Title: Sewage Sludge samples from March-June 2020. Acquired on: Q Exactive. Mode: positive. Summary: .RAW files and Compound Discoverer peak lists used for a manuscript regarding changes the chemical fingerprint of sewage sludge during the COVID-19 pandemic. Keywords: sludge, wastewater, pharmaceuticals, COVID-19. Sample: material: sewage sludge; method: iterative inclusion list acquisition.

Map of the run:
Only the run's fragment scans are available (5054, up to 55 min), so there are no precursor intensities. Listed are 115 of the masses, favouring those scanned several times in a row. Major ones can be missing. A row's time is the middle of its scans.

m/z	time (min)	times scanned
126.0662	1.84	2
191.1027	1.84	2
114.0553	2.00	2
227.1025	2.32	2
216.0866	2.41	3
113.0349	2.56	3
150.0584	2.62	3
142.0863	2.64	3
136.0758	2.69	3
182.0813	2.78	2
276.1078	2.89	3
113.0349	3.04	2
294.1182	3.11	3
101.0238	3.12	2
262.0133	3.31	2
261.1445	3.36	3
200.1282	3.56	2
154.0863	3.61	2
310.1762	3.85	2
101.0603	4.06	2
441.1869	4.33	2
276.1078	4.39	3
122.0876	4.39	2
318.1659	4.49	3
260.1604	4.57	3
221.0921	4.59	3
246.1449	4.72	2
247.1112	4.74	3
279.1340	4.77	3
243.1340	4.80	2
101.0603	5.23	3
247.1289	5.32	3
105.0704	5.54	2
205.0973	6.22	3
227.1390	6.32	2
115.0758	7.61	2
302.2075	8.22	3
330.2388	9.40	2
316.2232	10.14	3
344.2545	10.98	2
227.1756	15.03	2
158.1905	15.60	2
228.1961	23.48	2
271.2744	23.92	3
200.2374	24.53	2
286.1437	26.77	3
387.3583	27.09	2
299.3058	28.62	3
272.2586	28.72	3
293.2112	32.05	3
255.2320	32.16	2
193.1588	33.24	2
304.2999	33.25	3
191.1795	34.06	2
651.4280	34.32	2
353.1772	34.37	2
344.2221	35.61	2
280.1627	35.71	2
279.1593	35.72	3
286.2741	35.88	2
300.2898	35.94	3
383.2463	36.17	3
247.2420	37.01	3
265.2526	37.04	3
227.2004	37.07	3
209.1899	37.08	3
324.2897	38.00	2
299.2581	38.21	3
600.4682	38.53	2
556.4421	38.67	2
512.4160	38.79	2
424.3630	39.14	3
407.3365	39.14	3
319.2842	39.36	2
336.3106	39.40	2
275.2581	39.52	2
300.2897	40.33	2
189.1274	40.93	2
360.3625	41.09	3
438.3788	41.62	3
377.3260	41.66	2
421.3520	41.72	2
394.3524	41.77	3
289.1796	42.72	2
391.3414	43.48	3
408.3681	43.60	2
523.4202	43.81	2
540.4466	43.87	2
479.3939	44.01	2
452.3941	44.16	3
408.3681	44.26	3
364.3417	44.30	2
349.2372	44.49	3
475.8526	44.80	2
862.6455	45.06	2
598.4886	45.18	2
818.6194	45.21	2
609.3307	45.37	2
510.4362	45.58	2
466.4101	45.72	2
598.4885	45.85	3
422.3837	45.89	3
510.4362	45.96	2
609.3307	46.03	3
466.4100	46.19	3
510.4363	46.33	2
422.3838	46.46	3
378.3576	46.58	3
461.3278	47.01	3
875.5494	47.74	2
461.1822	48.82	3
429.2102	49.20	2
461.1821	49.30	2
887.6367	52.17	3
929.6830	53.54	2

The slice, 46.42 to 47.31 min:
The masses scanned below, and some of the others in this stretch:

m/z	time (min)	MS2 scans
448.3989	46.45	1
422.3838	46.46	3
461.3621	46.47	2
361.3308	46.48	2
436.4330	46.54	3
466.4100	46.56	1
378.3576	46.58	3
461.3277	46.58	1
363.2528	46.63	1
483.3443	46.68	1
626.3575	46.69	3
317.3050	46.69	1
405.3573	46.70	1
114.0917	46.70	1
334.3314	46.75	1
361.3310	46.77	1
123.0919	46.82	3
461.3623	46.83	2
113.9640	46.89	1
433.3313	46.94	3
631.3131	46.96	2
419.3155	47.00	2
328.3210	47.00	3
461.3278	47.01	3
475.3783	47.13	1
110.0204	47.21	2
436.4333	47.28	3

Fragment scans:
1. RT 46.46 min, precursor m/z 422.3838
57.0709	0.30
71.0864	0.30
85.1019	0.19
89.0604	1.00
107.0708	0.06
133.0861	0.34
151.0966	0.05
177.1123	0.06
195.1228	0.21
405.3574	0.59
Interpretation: [M+NH4]+ of C23H48O5; probably 2-[2-[2-(2-pentadecoxyethoxy)ethoxy]ethoxy]ethanol, CCCCCCCCCCCCCCCOCCOCCOCCOCCO or a near isomer.
Peak assignments:
  195.1228 C8H19O5+
  151.0966 C6H15O4+
  107.0708 C4H11O3+
  85.1019 C6H13+
  71.0864 C5H11+
  57.0709 C4H9+

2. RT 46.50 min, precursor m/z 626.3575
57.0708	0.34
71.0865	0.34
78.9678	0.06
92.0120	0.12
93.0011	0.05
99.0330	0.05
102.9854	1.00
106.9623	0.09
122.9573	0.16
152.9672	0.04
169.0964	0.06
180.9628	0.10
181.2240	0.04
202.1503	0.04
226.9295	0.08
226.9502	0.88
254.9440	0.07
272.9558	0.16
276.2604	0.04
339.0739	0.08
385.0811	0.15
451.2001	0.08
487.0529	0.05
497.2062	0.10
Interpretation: Best ion formula, uncertain: C30H60NO6S3+.
Chance of each structure for C30H56O6S3 [M+NH4]+:
  CCCCC(CC)COC(=O)CSSC(SCC(=O)OCC(CC)CCCC)C(=O)OCC(CC)CCCC (in silico) (0.13)
  something else (0.87)
Peak assignments:
  180.9628 C4H5O4S2+
  152.9672 C3H5O3S2+
  122.9573 C2H3O2S2+
  106.9623 C2H3OS2+
  102.9854 C3H3O2S+
  93.0011 C2H5O2S+
  78.9678 CH3S2+
  71.0865 C5H11+
  57.0708 C4H9+

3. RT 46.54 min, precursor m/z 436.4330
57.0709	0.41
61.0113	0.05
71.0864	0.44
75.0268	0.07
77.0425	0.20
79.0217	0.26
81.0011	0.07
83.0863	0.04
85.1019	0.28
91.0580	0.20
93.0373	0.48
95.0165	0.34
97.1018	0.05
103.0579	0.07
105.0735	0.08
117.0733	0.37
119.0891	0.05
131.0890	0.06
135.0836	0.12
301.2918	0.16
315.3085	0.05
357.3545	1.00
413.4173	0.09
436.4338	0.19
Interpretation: Small ions: 97.1018 C7H13+, 85.1019 C6H13+. No formula scored well. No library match.

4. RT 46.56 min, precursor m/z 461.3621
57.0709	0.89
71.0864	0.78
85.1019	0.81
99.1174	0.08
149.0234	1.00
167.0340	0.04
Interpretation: [M+H]+ of C29H48O4; a weak lead is CC(C)CCCCCCCCOC(=O)c1ccccc1C(=O)OCCCCCCCC(C)C or something close to it. Class: Benzene and substituted derivatives.
Chance of each structure for C29H48O4 [M+H]+:
  CC(C)CCCCCCCCOC(=O)c1ccccc1C(=O)OCCCCCCCC(C)C (0.16)
  1-O-decyl 2-O-undecyl benzene-1,2-dicarboxylate, CCCCCCCCCCCOC(=O)c1ccccc1C(=O)OCCCCCCCCCC (0.08)
  CC(C)CCCCCCCCCCOC(=O)c1ccccc1C(=O)OCCCCCC(C)C (0.05)
  1-O-decyl 2-O-(9-methyldecyl) benzene-1,2-dicarboxylate, CCCCCCCCCCOC(=O)c1ccccc1C(=O)OCCCCCCCCC(C)C (0.04)
  2-O-(8-methylnonyl) 1-O-undecyl benzene-1,2-dicarboxylate, CCCCCCCCCCCOC(=O)c1ccccc1C(=O)OCCCCCCCC(C)C (0.03)
  something else (0.64)
Peak assignments:
  167.0340 C8H7O4+
  149.0234 C8H5O3+
  99.1174 C7H15+
  85.1019 C6H13+
  71.0864 C5H11+
  57.0709 C4H9+

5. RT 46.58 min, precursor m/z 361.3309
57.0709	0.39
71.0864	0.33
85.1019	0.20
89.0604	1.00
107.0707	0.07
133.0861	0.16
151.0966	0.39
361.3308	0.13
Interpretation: C21H45O4+; most likely C21H44O4 as [M+H]+. No structure assigned. Class: Organooxygen compounds.
Chance of each structure for C21H44O4 [M+H]+:
  2-[2-(2-pentadecoxyethoxy)ethoxy]ethanol, CCCCCCCCCCCCCCCOCCOCCOCCO (0.60)
  something else (0.40)
Peak assignments:
  361.3308 precursor
  151.0966 C6H15O4+
  107.0707 C4H11O3+
  85.1019 C6H13+
  71.0864 C5H11+
  57.0709 C4H9+

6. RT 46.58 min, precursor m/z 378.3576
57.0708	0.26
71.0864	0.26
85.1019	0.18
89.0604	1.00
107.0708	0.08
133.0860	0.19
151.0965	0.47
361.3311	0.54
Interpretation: [M+NH4]+ of C21H44O4; a weak lead is 2-[2-(2-pentadecoxyethoxy)ethoxy]ethanol, CCCCCCCCCCCCCCCOCCOCCOCCO or something close to it. Class: Organooxygen compounds.
Peak assignments:
  151.0965 C6H15O4+
  107.0708 C4H11O3+
  85.1019 C6H13+
  71.0864 C5H11+
  57.0708 C4H9+

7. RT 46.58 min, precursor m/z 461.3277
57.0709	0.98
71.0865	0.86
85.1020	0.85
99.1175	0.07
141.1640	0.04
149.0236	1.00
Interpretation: Small ions: 149.0236 C8H5O3+, 99.1175 C7H15+, 85.1020 C6H13+. Often a marker: 149.0236 (phthalate); isomers are possible. No formula scored well. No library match.

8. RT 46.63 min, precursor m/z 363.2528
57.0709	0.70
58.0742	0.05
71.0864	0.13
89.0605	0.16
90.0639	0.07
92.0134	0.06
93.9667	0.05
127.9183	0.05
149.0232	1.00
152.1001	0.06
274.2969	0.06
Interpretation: C22H35O4+; most likely C22H34O4 as [M+H]+. No structure assigned. Class: Benzene and substituted derivatives.
Chance of each structure for C22H34O4 [M+H]+:
  Diisoheptyl phthalate, CC(C)CCCCOC(=O)c1ccccc1C(=O)OCCCCC(C)C (0.25)
  Diheptyl phthalate, CCCCCCCOC(=O)c1ccccc1C(=O)OCCCCCCC (0.10)
  bis(2-ethylpentyl) benzene-1,2-dicarboxylate, CCCC(CC)COC(=O)c1ccccc1C(=O)OCC(CC)CCC (0.03)
  bis(2,4-dimethylpentan-3-yl) benzene-1,2-dicarboxylate, CC(C)C(OC(=O)c1ccccc1C(=O)OC(C(C)C)C(C)C)C(C)C (0.03)
  bis(3-ethylpentan-3-yl) benzene-1,2-dicarboxylate, CCC(CC)(CC)OC(=O)c1ccccc1C(=O)OC(CC)(CC)CC (0.03)
  something else (0.56)
Peak assignments:
  149.0232 C8H5O3+
  71.0864 C5H11+
  57.0709 C4H9+

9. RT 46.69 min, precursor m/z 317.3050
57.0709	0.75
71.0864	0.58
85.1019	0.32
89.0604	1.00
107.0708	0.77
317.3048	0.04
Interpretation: C19H41O3+; most likely C19H40O3 as [M+H]+. No structure assigned.
Chance of each structure for C19H40O3 [M+H]+:
  2-(2-pentadecoxyethoxy)ethanol, CCCCCCCCCCCCCCCOCCOCCO (0.25)
  CC(C)CCCCCCCCCCCCOCCOCCO (in silico) (0.04)
  2-[2-(3,7,11-trimethyldodecoxy)ethoxy]ethanol, CC(C)CCCC(C)CCCC(C)CCOCCOCCO (0.03)
  something else (0.68)
Peak assignments:
  317.3048 precursor
  107.0708 C4H11O3+
  85.1019 C6H13+
  71.0864 C5H11+
  57.0709 C4H9+

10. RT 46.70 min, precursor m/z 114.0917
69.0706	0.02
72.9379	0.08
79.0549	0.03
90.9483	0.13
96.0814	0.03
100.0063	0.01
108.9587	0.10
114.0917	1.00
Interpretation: Best ion formula, uncertain: C6H12NO+.

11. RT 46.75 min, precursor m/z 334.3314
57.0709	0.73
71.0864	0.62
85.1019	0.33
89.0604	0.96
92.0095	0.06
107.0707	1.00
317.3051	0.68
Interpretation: Appears at about the same time as scan 9, and together they fit one molecule, C19H40O3, as [M+H]+ there and [M+NH4]+ here. That would make the ion C19H44NO3+.
Chance of each structure for C19H40O3 [M+NH4]+:
  2-(2-pentadecoxyethoxy)ethanol, CCCCCCCCCCCCCCCOCCOCCO (0.21)
  CC(C)CCCCCCCCCCCCOCCOCCO (in silico) (0.06)
  2-[2-(3,7,11-trimethyldodecoxy)ethoxy]ethanol, CC(C)CCCC(C)CCCC(C)CCOCCOCCO (0.04)
  something else (0.69)
Peak assignments:
  107.0707 C4H11O3+
  85.1019 C6H13+
  71.0864 C5H11+
  57.0709 C4H9+

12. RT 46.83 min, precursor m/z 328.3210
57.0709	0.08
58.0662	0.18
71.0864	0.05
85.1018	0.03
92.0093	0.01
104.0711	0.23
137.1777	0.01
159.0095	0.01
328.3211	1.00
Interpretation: [M+H]+ of C20H41NO2; probably carboxymethyl-hexadecyl-dimethylazanium, CCCCCCCCCCCCCCCC[N+](C)(C)CC(=O)[O-] or a near isomer. Class: Carboxylic acids and derivatives.
Peak assignments:
  328.3211 precursor
  104.0711 C4H10NO2+
  85.1018 C6H13+
  71.0864 C5H11+
  58.0662 C3H8N+
  57.0709 C4H9+

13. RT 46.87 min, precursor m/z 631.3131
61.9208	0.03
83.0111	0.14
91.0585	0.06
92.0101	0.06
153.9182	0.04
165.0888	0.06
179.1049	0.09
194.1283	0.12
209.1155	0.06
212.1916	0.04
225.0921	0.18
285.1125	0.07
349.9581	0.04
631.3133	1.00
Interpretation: Ranked ion formulas (unconfirmed): C29H52NaO11S+ 0.09. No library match.

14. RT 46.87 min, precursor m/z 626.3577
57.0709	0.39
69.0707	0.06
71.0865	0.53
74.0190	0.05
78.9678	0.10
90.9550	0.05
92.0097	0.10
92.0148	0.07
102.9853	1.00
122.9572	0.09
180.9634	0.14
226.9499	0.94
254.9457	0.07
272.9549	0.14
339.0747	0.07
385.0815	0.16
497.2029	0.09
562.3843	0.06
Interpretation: Best ion formula, uncertain: C30H60NO6S3+.
Chance of each structure for C30H56O6S3 [M+NH4]+:
  CCCCC(CC)COC(=O)CSSC(SCC(=O)OCC(CC)CCCC)C(=O)OCC(CC)CCCC (in silico) (0.13)
  something else (0.87)
Peak assignments:
  385.0815 C14H25O6S3+
  180.9634 C4H5O4S2+
  122.9572 C2H3O2S2+
  102.9853 C3H3O2S+
  78.9678 CH3S2+
  71.0865 C5H11+
  69.0707 C5H9+
  57.0709 C4H9+

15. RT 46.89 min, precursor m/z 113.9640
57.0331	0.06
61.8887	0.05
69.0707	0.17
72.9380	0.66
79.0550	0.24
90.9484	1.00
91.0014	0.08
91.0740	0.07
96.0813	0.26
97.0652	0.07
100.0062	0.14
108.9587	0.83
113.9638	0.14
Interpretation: Reads as iron adduct ion (FeC2H4NO+).

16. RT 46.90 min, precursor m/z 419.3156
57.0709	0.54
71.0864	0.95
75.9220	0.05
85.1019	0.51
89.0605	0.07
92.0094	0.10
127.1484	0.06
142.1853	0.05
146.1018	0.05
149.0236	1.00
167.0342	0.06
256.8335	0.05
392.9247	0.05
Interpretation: Small ions: 149.0236 C8H5O3+, 127.1484 C9H19+, 89.0605 C4H9O2+, 85.1019 C6H13+. Often a marker: 149.0236 (phthalate); isomers are possible. No formula scored well. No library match.

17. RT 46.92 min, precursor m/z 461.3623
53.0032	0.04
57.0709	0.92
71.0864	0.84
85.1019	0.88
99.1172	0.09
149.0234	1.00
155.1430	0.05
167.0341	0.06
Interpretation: [M+H]+ of C29H48O4; a weak lead is CC(C)CCCCCCCCOC(=O)c1ccccc1C(=O)OCCCCCCCC(C)C or something close to it.
Chance of each structure for C29H48O4 [M+H]+:
  CC(C)CCCCCCCCOC(=O)c1ccccc1C(=O)OCCCCCCCC(C)C (0.16)
  1-O-decyl 2-O-undecyl benzene-1,2-dicarboxylate, CCCCCCCCCCCOC(=O)c1ccccc1C(=O)OCCCCCCCCCC (0.08)
  CC(C)CCCCCCCCCCOC(=O)c1ccccc1C(=O)OCCCCCC(C)C (0.05)
  1-O-decyl 2-O-(9-methyldecyl) benzene-1,2-dicarboxylate, CCCCCCCCCCOC(=O)c1ccccc1C(=O)OCCCCCCCCC(C)C (0.04)
  2-O-(8-methylnonyl) 1-O-undecyl benzene-1,2-dicarboxylate, CCCCCCCCCCCOC(=O)c1ccccc1C(=O)OCCCCCCCC(C)C (0.03)
  something else (0.64)
Peak assignments:
  167.0341 C8H7O4+
  155.1430 C10H19O+
  149.0234 C8H5O3+
  99.1172 C7H15+
  85.1019 C6H13+
  71.0864 C5H11+
  57.0709 C4H9+
  53.0032 C3HO+

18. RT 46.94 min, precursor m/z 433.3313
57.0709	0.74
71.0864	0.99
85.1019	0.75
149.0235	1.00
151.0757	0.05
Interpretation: C27H45O4+; most likely C27H44O4 as [M+H]+. No structure assigned. Class: Benzene and substituted derivatives.
Chance of each structure for C27H44O4 [M+H]+:
  CC(C)CCCCCCCOC(=O)c1ccccc1C(=O)OCCCCCCC(C)C (0.14)
  2-O-decyl 1-O-nonyl benzene-1,2-dicarboxylate, CCCCCCCCCCOC(=O)c1ccccc1C(=O)OCCCCCCCCC (0.09)
  something else (0.77)
Peak assignments:
  151.0757 C9H11O2+
  149.0235 C8H5O3+
  85.1019 C6H13+
  71.0864 C5H11+
  57.0709 C4H9+

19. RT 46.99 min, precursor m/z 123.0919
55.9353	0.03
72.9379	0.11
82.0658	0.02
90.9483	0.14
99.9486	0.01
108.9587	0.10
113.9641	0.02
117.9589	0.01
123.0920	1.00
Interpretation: Best ion formula, uncertain: C7H11N2+. The call may need more than this one scan.

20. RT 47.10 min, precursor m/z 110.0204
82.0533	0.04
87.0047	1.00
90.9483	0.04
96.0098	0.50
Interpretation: Reads as inorganic or metal-containing ion.

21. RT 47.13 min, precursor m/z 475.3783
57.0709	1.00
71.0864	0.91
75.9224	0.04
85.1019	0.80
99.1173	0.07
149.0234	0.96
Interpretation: C30H51O4+; most likely C30H50O4 as [M+H]+. No structure assigned. Class: Benzene and substituted derivatives.
Chance of each structure for C30H50O4 [M+H]+:
  bis(9-methyldecyl) benzene-1,2-dicarboxylate, CC(C)CCCCCCCCOC(=O)c1ccccc1C(=O)OCCCCCCCCC(C)C (0.15)
  Diundecyl phthalate, CCCCCCCCCCCOC(=O)c1ccccc1C(=O)OCCCCCCCCCCC (0.07)
  bis(3,7,7-trimethyloctyl) benzene-1,2-dicarboxylate, CC(CCCC(C)(C)C)CCOC(=O)c1ccccc1C(=O)OCCC(C)CCCC(C)(C)C (0.05)
  something else (0.73)
Peak assignments:
  149.0234 C8H5O3+
  99.1173 C7H15+
  85.1019 C6H13+
  71.0864 C5H11+
  57.0709 C4H9+

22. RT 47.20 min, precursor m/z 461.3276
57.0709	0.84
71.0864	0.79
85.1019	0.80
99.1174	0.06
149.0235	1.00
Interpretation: Small ions: 149.0235 C8H5O3+, 99.1174 C7H15+, 85.1019 C6H13+. Often a marker: 149.0235 (phthalate); isomers are possible. No formula scored well. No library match.

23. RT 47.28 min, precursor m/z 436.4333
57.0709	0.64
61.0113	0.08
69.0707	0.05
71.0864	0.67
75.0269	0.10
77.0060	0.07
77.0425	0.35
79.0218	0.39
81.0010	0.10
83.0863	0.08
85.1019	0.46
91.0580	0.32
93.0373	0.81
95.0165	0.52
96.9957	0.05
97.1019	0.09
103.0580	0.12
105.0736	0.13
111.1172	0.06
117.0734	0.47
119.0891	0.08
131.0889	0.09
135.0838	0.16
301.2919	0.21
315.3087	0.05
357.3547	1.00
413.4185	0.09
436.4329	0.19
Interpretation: Small ions: 111.1172 C8H15+, 97.1019 C7H13+, 85.1019 C6H13+, 83.0863 C6H11+, 69.0707 C5H9+. No formula scored well. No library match.

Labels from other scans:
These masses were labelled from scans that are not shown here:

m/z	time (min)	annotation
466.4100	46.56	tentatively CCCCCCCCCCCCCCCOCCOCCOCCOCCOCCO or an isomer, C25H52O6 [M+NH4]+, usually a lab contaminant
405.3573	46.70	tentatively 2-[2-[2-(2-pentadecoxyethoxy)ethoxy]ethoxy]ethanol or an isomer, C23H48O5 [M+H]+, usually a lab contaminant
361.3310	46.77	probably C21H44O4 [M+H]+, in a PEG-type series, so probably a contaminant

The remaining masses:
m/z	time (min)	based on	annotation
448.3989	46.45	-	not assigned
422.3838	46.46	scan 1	likely 2-[2-[2-(2-pentadecoxyethoxy)ethoxy]ethoxy]ethanol or an isomer, C23H48O5 [M+NH4]+, usually a lab contaminant
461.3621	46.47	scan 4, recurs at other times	tentatively CC(C)CCCCCCCCOC(=O)c1ccccc1C(=O)OCCCCCCCC(C)C or an isomer, C29H48O4 [M+H]+, usually a lab contaminant (perhaps background, or a peak's tail)
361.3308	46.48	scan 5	probably C21H44O4 [M+H]+, in a PEG-type series, so probably a contaminant
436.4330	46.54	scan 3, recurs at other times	not assigned (perhaps background, or a peak's tail)
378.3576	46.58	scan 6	tentatively 2-[2-(2-pentadecoxyethoxy)ethoxy]ethanol or an isomer, C21H44O4 [M+NH4]+, usually a lab contaminant
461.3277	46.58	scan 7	not assigned
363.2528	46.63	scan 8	probably C22H34O4 [M+H]+
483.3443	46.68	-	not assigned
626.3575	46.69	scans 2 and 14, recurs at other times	tentatively C30H60NO6S3+ (perhaps background, or a peak's tail)
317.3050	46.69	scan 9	probably C19H40O3 [M+H]+, in a PEG-type series, so probably a contaminant
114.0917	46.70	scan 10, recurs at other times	tentatively C6H12NO+ (perhaps background, or a peak's tail)
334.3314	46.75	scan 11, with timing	probably [M+NH4]+ of the molecule that gives 317.3050 (C19H40O3), in a PEG-type series, so probably a contaminant
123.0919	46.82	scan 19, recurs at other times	tentatively C7H11N2+ (perhaps background, or a peak's tail)
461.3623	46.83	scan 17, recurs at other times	tentatively CC(C)CCCCCCCCOC(=O)c1ccccc1C(=O)OCCCCCCCC(C)C or an isomer, C29H48O4 [M+H]+, usually a lab contaminant (perhaps background, or a peak's tail)
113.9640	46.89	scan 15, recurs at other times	probably an iron adduct ion (perhaps background, or a peak's tail)
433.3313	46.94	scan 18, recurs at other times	probably C27H44O4 [M+H]+ (perhaps background, or a peak's tail)
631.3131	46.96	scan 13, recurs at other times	not assigned (perhaps background, or a peak's tail)
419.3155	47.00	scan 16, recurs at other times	not assigned (perhaps background, or a peak's tail)
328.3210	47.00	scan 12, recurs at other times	likely carboxymethyl-hexadecyl-dimethylazanium or an isomer, C20H41NO2 [M+H]+, usually a lab contaminant (perhaps background, or a peak's tail)
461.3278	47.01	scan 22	not assigned
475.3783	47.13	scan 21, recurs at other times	probably C30H50O4 [M+H]+ (perhaps background, or a peak's tail)
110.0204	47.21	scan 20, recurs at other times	probably an inorganic or metal-containing ion (perhaps background, or a peak's tail)
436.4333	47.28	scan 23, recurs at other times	not assigned (perhaps background, or a peak's tail)

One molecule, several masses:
- At 46.69 min, 2 masses probably come from one molecule, C19H40O3, in a PEG-type series, so probably a contaminant: 317.3050 [M+H]+ and 334.3314 [M+NH4]+.